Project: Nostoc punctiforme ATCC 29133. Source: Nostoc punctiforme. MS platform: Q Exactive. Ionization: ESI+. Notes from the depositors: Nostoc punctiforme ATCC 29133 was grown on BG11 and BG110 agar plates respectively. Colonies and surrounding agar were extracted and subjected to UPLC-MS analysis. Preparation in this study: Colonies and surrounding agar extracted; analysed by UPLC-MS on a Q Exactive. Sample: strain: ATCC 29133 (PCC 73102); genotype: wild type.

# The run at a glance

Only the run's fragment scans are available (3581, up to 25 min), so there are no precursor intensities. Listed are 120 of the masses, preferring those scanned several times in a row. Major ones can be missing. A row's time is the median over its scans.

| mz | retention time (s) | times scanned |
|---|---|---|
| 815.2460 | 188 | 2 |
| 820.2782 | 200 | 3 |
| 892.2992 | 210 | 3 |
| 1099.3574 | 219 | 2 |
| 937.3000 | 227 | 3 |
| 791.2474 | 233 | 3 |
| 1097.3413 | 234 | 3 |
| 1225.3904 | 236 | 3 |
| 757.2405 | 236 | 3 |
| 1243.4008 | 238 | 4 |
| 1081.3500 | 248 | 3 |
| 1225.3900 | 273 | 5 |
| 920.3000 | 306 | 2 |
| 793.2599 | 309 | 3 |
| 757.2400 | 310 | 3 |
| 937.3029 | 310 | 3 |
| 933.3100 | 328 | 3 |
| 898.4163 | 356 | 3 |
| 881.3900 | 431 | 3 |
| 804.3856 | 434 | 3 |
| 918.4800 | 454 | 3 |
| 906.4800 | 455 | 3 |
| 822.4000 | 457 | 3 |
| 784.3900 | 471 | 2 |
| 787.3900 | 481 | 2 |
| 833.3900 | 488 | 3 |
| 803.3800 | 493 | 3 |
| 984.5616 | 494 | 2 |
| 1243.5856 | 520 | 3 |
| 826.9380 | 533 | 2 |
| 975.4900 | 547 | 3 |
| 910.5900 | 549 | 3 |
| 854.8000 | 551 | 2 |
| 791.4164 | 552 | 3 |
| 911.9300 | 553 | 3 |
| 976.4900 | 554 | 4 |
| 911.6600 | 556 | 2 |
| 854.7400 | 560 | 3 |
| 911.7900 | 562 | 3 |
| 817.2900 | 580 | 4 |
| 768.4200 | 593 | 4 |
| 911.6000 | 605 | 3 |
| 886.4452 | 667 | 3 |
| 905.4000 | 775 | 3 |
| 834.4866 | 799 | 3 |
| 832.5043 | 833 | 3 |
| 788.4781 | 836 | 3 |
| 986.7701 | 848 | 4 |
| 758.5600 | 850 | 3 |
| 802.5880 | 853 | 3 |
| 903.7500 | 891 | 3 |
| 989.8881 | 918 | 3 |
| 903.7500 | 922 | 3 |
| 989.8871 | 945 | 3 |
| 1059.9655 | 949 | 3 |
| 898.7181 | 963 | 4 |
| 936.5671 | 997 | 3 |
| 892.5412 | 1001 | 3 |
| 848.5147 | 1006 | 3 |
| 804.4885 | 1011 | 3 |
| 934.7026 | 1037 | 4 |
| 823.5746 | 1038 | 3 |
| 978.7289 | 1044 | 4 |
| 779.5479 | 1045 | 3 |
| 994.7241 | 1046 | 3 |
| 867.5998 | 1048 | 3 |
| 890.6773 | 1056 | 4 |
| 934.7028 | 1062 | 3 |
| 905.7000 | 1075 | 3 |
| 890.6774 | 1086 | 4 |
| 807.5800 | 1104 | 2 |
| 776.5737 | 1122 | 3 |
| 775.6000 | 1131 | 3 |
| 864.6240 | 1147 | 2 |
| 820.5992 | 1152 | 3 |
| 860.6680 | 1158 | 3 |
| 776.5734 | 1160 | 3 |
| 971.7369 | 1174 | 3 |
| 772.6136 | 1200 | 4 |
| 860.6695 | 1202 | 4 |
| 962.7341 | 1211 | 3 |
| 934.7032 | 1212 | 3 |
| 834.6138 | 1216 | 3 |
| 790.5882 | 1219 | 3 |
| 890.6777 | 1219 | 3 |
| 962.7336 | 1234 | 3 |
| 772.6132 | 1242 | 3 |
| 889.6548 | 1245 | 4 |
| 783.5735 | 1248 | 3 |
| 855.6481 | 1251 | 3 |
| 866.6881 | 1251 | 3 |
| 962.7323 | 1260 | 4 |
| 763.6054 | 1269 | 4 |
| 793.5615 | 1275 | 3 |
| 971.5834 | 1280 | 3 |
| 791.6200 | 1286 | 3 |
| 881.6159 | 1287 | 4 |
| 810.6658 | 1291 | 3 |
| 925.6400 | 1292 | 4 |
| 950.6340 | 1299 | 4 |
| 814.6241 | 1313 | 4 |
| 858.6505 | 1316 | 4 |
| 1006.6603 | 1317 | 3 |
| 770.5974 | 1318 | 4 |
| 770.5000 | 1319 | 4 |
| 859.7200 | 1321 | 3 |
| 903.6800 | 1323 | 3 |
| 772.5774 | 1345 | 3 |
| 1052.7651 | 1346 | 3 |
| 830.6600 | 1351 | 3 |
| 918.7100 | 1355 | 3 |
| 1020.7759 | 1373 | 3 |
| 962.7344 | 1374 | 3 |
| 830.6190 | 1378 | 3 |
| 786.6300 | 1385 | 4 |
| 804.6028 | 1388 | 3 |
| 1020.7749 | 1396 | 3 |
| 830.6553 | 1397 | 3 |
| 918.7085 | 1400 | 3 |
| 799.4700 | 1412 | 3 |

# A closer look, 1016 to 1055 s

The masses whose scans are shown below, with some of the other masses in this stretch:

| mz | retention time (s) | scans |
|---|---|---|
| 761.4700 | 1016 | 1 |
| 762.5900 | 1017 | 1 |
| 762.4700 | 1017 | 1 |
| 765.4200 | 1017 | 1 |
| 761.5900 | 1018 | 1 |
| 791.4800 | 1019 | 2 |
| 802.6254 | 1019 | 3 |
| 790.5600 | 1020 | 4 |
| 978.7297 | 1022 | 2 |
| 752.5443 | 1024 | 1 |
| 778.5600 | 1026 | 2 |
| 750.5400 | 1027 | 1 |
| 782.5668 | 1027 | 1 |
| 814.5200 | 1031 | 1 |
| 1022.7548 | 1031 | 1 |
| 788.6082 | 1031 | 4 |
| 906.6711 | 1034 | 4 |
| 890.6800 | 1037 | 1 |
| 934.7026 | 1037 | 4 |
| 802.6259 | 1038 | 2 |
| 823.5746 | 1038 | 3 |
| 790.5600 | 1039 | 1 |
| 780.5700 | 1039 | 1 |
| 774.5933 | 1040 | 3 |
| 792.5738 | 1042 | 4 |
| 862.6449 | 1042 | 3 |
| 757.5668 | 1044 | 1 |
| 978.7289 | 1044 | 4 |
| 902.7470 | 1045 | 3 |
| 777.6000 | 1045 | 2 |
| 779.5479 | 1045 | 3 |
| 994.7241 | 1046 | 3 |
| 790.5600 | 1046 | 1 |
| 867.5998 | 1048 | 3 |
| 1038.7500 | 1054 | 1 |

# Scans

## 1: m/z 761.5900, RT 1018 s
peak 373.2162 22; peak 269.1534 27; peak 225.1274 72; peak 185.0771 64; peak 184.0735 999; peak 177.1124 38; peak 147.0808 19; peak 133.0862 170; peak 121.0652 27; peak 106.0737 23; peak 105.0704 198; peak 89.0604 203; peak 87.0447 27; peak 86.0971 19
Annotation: Fragments with one fitting formula: 133.0862 C6H13O3+, 105.0704 C8H9+, 89.0604 C4H9O2+. No formula scored well. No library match.

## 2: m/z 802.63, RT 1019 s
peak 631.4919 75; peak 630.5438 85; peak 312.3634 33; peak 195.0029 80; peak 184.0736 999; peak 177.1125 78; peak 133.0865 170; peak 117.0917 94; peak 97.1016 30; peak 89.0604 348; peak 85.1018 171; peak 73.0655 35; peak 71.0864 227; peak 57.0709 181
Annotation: Lipid: PC 37:1 (C45H88NO8P, [M+H]+).
Peak assignments: 184.0736: C5H15NO4P+; 117.0917: C6H13O2+; 85.1018: C6H13+; 71.0864: C5H11+; 57.0709: C4H9+

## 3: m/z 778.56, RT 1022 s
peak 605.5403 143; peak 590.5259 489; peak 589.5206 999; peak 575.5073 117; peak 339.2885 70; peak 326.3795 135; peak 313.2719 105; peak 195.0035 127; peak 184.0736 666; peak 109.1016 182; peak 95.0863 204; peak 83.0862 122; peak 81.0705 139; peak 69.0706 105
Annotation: The ion is best explained as C41H81NO10P+.
Peak assignments: 605.5403: C38H71NO4+•; 589.5206: C38H69O4+; 326.3795: C22H48N+; 184.0736: C5H15NO4P+; 109.1016: C8H13+; 95.0863: C7H11+; 83.0862: C6H11+; 81.0705: C6H9+; 69.0706: C5H9+

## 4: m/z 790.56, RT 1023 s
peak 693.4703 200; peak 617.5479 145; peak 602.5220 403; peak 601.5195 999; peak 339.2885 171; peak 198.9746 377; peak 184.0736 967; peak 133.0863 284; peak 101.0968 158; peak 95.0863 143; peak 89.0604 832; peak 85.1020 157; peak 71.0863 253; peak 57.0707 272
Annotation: Level 4: C42H81NO10P+.
Peak assignments: 693.4703: C36H70O10P+ loss of C6H11N; 601.5195: C39H69O4+; 184.0736: C5H15NO4P+; 101.0968: C6H13O+; 95.0863: C7H11+; 85.1020: C6H13+; 71.0863: C5H11+; 57.0707: C4H9+

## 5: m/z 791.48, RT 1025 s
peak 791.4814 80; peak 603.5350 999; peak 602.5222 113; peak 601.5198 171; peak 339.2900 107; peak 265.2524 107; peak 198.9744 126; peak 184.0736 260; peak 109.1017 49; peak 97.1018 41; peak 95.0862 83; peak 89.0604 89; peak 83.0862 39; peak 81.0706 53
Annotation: Fragments with one fitting formula: 95.0862 C7H11+, 89.0604 C4H9O2+, 81.0706 C6H9+. No formula scored well. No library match.

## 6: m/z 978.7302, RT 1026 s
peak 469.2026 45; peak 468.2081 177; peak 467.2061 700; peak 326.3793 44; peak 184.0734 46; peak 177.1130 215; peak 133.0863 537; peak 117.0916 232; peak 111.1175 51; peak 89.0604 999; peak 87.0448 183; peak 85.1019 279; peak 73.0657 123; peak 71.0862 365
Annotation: Fragments with one fitting formula: 133.0863 C6H13O3+, 117.0916 C6H13O2+, 111.1175 C8H15+, 89.0604 C4H9O2+, 87.0448 C4H7O2+, 85.1019 C6H13+, 73.0657 C4H9O+, 71.0862 C5H11+. No formula scored well. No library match.

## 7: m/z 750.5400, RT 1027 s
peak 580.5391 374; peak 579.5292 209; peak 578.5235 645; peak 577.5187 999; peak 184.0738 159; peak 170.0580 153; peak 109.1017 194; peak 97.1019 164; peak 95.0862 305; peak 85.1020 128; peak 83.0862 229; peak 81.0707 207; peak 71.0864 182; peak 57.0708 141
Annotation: Fragments with one fitting formula: 109.1017 C8H13+, 97.1019 C7H13+, 95.0862 C7H11+, 85.1020 C6H13+, 83.0862 C6H11+, 81.0707 C6H9+, 71.0864 C5H11+. No formula scored well. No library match.

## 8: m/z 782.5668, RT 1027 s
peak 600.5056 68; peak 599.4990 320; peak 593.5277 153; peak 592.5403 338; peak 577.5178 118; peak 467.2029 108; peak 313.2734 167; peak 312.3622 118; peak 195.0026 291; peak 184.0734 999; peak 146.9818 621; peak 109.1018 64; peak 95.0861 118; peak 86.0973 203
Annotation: Fragments with one fitting formula: 109.1018 C8H13+, 95.0861 C7H11+, 86.0973 C5H12N+. No formula scored well. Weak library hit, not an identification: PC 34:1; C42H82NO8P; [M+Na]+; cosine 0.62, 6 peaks.

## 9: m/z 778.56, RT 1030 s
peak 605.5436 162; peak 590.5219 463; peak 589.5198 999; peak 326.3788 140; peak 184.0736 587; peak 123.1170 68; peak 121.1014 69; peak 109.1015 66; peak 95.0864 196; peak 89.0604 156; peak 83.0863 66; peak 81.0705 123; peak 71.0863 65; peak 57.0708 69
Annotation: Formula only (level 4): ion C41H81NO10P+; adduct uncertain.
Peak assignments: 589.5198: C38H69O4+; 326.3788: C22H48N+; 184.0736: C5H15NO4P+; 123.1170: C9H15+; 121.1014: C9H13+; 109.1015: C8H13+; 95.0864: C7H11+; 83.0863: C6H11+; 81.0705: C6H9+; 71.0863: C5H11+; 57.0708: C4H9+

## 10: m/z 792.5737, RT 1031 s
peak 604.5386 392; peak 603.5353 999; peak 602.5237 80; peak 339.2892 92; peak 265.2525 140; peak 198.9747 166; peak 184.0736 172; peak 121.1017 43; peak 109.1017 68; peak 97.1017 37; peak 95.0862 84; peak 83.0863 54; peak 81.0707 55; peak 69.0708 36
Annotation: [M+NH4]+ of PG 36:2, C42H79O10P (rule-based lipid annotation). Sum composition; the individual chains are not resolved.
Peak assignments: 603.5353: C39H71O4+; 339.2892: C21H39O3+; 265.2525: C18H33O+; 121.1017: C9H13+; 109.1017: C8H13+; 95.0862: C7H11+; 83.0863: C6H11+; 81.0707: C6H9+

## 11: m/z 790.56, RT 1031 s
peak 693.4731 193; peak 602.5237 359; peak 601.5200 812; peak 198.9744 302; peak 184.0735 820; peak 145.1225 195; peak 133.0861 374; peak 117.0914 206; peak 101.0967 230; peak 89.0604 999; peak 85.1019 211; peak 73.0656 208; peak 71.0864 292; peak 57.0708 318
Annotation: The ion is best explained as C42H81NO10P+.
Peak assignments: 693.4731: C36H70O10P+ loss of C6H11N; 601.5200: C39H69O4+; 184.0735: C5H15NO4P+; 145.1225: C8H17O2+; 117.0914: C6H13O2+; 101.0967: C6H13O+; 85.1019: C6H13+; 73.0656: C4H9O+; 71.0864: C5H11+; 57.0708: C4H9+

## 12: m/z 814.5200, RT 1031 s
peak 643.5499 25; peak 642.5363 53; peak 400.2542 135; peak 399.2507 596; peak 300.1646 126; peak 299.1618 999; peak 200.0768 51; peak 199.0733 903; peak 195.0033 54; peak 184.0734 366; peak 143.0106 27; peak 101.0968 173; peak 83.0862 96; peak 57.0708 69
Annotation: Fragments with one fitting formula: 101.0968 C6H13O+, 83.0862 C6H11+, 57.0708 C4H9+. No formula scored well. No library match.

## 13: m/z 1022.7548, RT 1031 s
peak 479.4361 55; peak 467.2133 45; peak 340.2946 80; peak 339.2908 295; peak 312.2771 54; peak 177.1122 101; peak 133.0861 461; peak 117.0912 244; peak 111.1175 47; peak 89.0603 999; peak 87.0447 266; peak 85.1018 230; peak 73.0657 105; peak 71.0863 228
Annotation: Fragments with one fitting formula: 117.0912 C6H13O2+, 89.0603 C4H9O2+, 87.0447 C4H7O2+, 85.1018 C6H13+, 73.0657 C4H9O+, 71.0863 C5H11+. No formula scored well. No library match.

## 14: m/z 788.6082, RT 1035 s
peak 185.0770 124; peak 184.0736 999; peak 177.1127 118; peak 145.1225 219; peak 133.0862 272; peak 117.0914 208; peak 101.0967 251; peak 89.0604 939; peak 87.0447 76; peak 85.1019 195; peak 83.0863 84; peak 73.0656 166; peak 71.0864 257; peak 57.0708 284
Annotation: Fragments with one fitting formula: 133.0862 C6H13O3+, 117.0914 C6H13O2+, 101.0967 C6H13O+, 89.0604 C4H9O2+, 87.0447 C4H7O2+, 85.1019 C6H13+, 83.0863 C6H11+, 73.0656 C4H9O+, 71.0864 C5H11+. No formula scored well. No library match.

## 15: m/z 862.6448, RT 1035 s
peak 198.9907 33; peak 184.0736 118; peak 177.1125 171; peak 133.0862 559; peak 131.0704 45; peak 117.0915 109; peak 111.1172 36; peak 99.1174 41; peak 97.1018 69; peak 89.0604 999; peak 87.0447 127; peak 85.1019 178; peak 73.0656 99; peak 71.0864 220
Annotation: Fragments with one fitting formula: 133.0862 C6H13O3+, 117.0915 C6H13O2+, 97.1018 C7H13+, 89.0604 C4H9O2+, 87.0447 C4H7O2+, 85.1019 C6H13+, 73.0656 C4H9O+, 71.0864 C5H11+. No formula scored well. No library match.

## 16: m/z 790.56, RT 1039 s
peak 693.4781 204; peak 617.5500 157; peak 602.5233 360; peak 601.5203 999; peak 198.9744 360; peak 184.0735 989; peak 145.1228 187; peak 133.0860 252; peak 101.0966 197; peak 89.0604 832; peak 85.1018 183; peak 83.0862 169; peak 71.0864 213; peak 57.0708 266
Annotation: Formula only (level 4): ion C42H81NO10P+; adduct uncertain.
Peak assignments: 617.5500: C40H73O4+; 601.5203: C39H69O4+; 184.0735: C5H15NO4P+; 145.1228: C8H17O2+; 101.0966: C6H13O+; 85.1018: C6H13+; 83.0862: C6H11+; 71.0864: C5H11+; 57.0708: C4H9+

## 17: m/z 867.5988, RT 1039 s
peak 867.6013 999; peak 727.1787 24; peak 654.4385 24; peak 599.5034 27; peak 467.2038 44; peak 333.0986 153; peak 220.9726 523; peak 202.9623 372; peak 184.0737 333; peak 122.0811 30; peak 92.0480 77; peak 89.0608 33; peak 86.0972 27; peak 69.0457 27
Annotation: Fragments with one fitting formula: 122.0811 C4H12NO3+, 86.0972 C5H12N+. No formula scored well. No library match.

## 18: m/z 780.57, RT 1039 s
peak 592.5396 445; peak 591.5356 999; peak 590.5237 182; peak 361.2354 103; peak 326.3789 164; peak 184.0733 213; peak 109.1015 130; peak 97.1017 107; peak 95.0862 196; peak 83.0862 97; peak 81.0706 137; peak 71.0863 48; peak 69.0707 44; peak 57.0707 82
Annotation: Level 4: C41H83NO10P+.
Peak assignments: 591.5356: C38H71O4+; 326.3789: C22H48N+; 184.0733: C5H15NO4P+; 109.1015: C8H13+; 97.1017: C7H13+; 95.0862: C7H11+; 83.0862: C6H11+; 81.0706: C6H9+; 71.0863: C5H11+; 69.0707: C5H9+; 57.0707: C4H9+

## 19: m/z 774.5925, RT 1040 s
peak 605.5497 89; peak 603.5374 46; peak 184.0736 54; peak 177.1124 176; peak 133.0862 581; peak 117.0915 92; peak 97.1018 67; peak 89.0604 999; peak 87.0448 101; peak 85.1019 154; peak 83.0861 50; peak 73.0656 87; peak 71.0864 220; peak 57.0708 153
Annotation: Fragments with one fitting formula: 133.0862 C6H13O3+, 117.0915 C6H13O2+, 97.1018 C7H13+, 89.0604 C4H9O2+, 87.0448 C4H7O2+, 85.1019 C6H13+, 73.0656 C4H9O+, 71.0864 C5H11+. No formula scored well. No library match.

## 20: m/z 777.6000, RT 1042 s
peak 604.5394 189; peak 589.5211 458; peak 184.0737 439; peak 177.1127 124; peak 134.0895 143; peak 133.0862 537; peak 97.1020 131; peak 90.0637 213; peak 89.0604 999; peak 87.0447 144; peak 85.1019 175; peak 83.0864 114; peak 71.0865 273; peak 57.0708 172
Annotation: Fragments with one fitting formula: 133.0862 C6H13O3+, 97.1020 C7H13+, 89.0604 C4H9O2+, 87.0447 C4H7O2+, 85.1019 C6H13+, 83.0864 C6H11+, 71.0865 C5H11+. No formula scored well. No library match.

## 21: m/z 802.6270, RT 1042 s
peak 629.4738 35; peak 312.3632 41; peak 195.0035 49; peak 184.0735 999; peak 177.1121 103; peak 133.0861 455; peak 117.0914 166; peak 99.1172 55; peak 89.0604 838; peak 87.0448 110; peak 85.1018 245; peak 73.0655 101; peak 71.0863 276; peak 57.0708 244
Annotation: Level 3: PC 37:1 | C45H88NO8P | [M+H]+.
Peak assignments: 312.3632: C21H46N+; 184.0735: C5H15NO4P+; 117.0914: C6H13O2+; 99.1172: C7H15+; 87.0448: C4H7O2+; 85.1018: C6H13+; 73.0655: C4H9O+; 71.0863: C5H11+; 57.0708: C4H9+

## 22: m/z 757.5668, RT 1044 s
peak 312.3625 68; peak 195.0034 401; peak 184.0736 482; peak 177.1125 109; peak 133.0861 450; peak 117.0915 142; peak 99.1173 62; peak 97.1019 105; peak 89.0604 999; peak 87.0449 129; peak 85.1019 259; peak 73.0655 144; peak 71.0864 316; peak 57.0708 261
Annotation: Fragments with one fitting formula: 133.0861 C6H13O3+, 117.0915 C6H13O2+, 99.1173 C7H15+, 97.1019 C7H13+, 89.0604 C4H9O2+, 87.0449 C4H7O2+, 85.1019 C6H13+, 73.0655 C4H9O+, 71.0864 C5H11+. No formula scored well. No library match.

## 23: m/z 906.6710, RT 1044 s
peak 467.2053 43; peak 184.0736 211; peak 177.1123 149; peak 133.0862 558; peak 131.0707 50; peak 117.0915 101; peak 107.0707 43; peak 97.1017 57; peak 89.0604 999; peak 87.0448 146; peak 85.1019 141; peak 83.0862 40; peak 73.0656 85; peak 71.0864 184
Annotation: Fragments with one fitting formula: 133.0862 C6H13O3+, 131.0707 C6H11O3+, 117.0915 C6H13O2+, 97.1017 C7H13+, 89.0604 C4H9O2+, 87.0448 C4H7O2+, 85.1019 C6H13+, 73.0656 C4H9O+, 71.0864 C5H11+. No formula scored well. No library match.

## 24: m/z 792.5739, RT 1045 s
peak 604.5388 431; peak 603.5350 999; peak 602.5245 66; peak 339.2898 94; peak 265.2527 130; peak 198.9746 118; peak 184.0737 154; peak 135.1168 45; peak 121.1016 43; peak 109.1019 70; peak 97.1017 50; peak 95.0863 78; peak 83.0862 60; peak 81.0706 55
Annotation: phosphatidylglycerol (or its isomer BMP); PG 36:2; C42H79O10P; [M+NH4]+.
Peak assignments: 603.5350: C39H71O4+; 339.2898: C21H39O3+; 265.2527: C18H33O+; 135.1168: C10H15+; 121.1016: C9H13+; 109.1019: C8H13+; 97.1017: C7H13+; 95.0863: C7H11+; 83.0862: C6H11+; 81.0706: C6H9+

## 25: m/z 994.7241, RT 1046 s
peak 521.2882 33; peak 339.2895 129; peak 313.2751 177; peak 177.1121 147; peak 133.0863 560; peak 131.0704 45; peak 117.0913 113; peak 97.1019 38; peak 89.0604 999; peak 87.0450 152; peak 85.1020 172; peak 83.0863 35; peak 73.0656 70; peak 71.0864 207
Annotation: Fragments with one fitting formula: 133.0863 C6H13O3+, 117.0913 C6H13O2+, 89.0604 C4H9O2+, 87.0450 C4H7O2+, 85.1020 C6H13+, 73.0656 C4H9O+, 71.0864 C5H11+. No formula scored well. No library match.

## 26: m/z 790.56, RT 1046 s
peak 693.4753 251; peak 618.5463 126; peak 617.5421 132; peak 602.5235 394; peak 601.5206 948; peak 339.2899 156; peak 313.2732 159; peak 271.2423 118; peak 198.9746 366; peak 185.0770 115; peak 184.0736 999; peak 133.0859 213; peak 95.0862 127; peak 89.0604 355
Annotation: Precursor ion composition C42H81NO10P+; no structure assigned.
Peak assignments: 693.4753: C39H68NO7P+•; 618.5463: C39H72NO4+; 601.5206: C39H69O4+; 339.2899: C21H39O3+; 313.2732: C19H37O3+; 271.2423: C20H31+; 184.0736: C5H15NO4P+; 95.0862: C7H11+

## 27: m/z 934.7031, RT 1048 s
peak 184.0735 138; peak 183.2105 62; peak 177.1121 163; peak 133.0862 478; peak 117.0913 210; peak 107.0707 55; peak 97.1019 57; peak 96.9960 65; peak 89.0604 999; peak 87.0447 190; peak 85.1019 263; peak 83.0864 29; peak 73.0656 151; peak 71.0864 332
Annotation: Fragments with one fitting formula: 133.0862 C6H13O3+, 117.0913 C6H13O2+, 107.0707 C4H11O3+, 97.1019 C7H13+, 89.0604 C4H9O2+, 87.0447 C4H7O2+, 85.1019 C6H13+, 73.0656 C4H9O+, 71.0864 C5H11+. No formula scored well. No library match.

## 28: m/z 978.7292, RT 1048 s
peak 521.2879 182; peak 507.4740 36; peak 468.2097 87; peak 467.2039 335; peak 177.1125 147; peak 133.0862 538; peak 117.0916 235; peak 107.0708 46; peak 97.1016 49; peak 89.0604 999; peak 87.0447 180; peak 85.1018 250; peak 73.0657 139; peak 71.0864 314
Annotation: Fragments with one fitting formula: 133.0862 C6H13O3+, 117.0916 C6H13O2+, 89.0604 C4H9O2+, 87.0447 C4H7O2+, 85.1018 C6H13+, 73.0657 C4H9O+, 71.0864 C5H11+. No formula scored well. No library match.

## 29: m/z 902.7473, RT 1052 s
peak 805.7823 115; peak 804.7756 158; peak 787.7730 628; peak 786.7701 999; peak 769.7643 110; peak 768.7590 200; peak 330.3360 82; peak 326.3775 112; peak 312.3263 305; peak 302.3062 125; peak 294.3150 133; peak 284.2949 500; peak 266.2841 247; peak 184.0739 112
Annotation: No formula scored well. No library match.

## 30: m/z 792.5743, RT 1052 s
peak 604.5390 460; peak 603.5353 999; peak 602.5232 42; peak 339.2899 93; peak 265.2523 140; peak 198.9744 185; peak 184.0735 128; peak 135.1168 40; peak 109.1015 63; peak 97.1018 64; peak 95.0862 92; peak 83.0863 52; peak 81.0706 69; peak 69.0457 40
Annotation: Fragments are those of a phosphatidylglycerol (or its isomer BMP). Mass fits PG 36:2, C42H79O10P, as [M+NH4]+.
Peak assignments: 603.5353: C39H71O4+; 339.2899: C21H39O3+; 265.2523: C18H33O+; 109.1015: C8H13+; 97.1018: C7H13+; 95.0862: C7H11+; 83.0863: C6H11+; 81.0706: C6H9+

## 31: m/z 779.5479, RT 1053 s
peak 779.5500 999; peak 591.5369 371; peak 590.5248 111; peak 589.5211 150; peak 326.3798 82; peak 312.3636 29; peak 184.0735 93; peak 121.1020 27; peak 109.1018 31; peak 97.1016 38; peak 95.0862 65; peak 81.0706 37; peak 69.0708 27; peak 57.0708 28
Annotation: Fragments with one fitting formula: 121.1020 C9H13+, 109.1018 C8H13+, 97.1016 C7H13+, 95.0862 C7H11+, 81.0706 C6H9+, 69.0708 C5H9+, 57.0708 C4H9+. No formula scored well. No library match.

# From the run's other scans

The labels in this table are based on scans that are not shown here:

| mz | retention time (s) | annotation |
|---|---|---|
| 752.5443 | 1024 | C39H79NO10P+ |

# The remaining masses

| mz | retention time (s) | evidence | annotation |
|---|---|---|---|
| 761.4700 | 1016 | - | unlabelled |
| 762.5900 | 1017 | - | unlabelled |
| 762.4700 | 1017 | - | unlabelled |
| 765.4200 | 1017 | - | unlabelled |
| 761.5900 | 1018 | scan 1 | unlabelled |
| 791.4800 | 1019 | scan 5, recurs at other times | unlabelled (perhaps background, or a peak's tail) |
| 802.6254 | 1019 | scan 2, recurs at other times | PC 37:1, C45H88NO8P [M+H]+ (perhaps background, or a peak's tail) |
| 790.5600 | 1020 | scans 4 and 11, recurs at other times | C42H81NO10P+ (perhaps background, or a peak's tail) |
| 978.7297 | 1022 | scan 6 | unlabelled |
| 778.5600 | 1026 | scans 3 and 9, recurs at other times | C41H81NO10P+ (perhaps background, or a peak's tail) |
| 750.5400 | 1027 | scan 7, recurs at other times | unlabelled (perhaps background, or a peak's tail) |
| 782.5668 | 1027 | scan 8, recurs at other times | unlabelled (perhaps background, or a peak's tail) |
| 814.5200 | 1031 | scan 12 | unlabelled |
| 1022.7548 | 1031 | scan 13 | unlabelled |
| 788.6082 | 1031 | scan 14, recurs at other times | unlabelled (perhaps background, or a peak's tail) |
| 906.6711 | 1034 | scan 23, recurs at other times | unlabelled (perhaps background, or a peak's tail) |
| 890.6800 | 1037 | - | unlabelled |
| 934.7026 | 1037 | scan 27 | unlabelled |
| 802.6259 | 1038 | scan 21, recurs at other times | PC 37:1, C45H88NO8P [M+H]+ (perhaps background, or a peak's tail) |
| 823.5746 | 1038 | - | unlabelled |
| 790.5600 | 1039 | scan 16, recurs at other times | C42H81NO10P+ (perhaps background, or a peak's tail) |
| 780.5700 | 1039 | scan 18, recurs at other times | C41H83NO10P+ (perhaps background, or a peak's tail) |
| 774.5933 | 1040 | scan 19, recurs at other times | unlabelled (perhaps background, or a peak's tail) |
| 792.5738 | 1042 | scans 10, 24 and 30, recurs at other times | PG 36:2 or its isomer BMP, C42H79O10P [M+NH4]+ (perhaps background, or a peak's tail) |
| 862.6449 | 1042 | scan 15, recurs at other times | unlabelled (perhaps background, or a peak's tail) |
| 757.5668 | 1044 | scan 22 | unlabelled |
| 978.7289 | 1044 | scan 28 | unlabelled |
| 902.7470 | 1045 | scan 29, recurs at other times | unlabelled (perhaps background, or a peak's tail) |
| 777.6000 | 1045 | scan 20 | unlabelled |
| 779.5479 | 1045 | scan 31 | unlabelled |
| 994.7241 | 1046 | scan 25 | unlabelled |
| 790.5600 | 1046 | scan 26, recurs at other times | C42H81NO10P+ (perhaps background, or a peak's tail) |
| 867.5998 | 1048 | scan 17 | unlabelled |
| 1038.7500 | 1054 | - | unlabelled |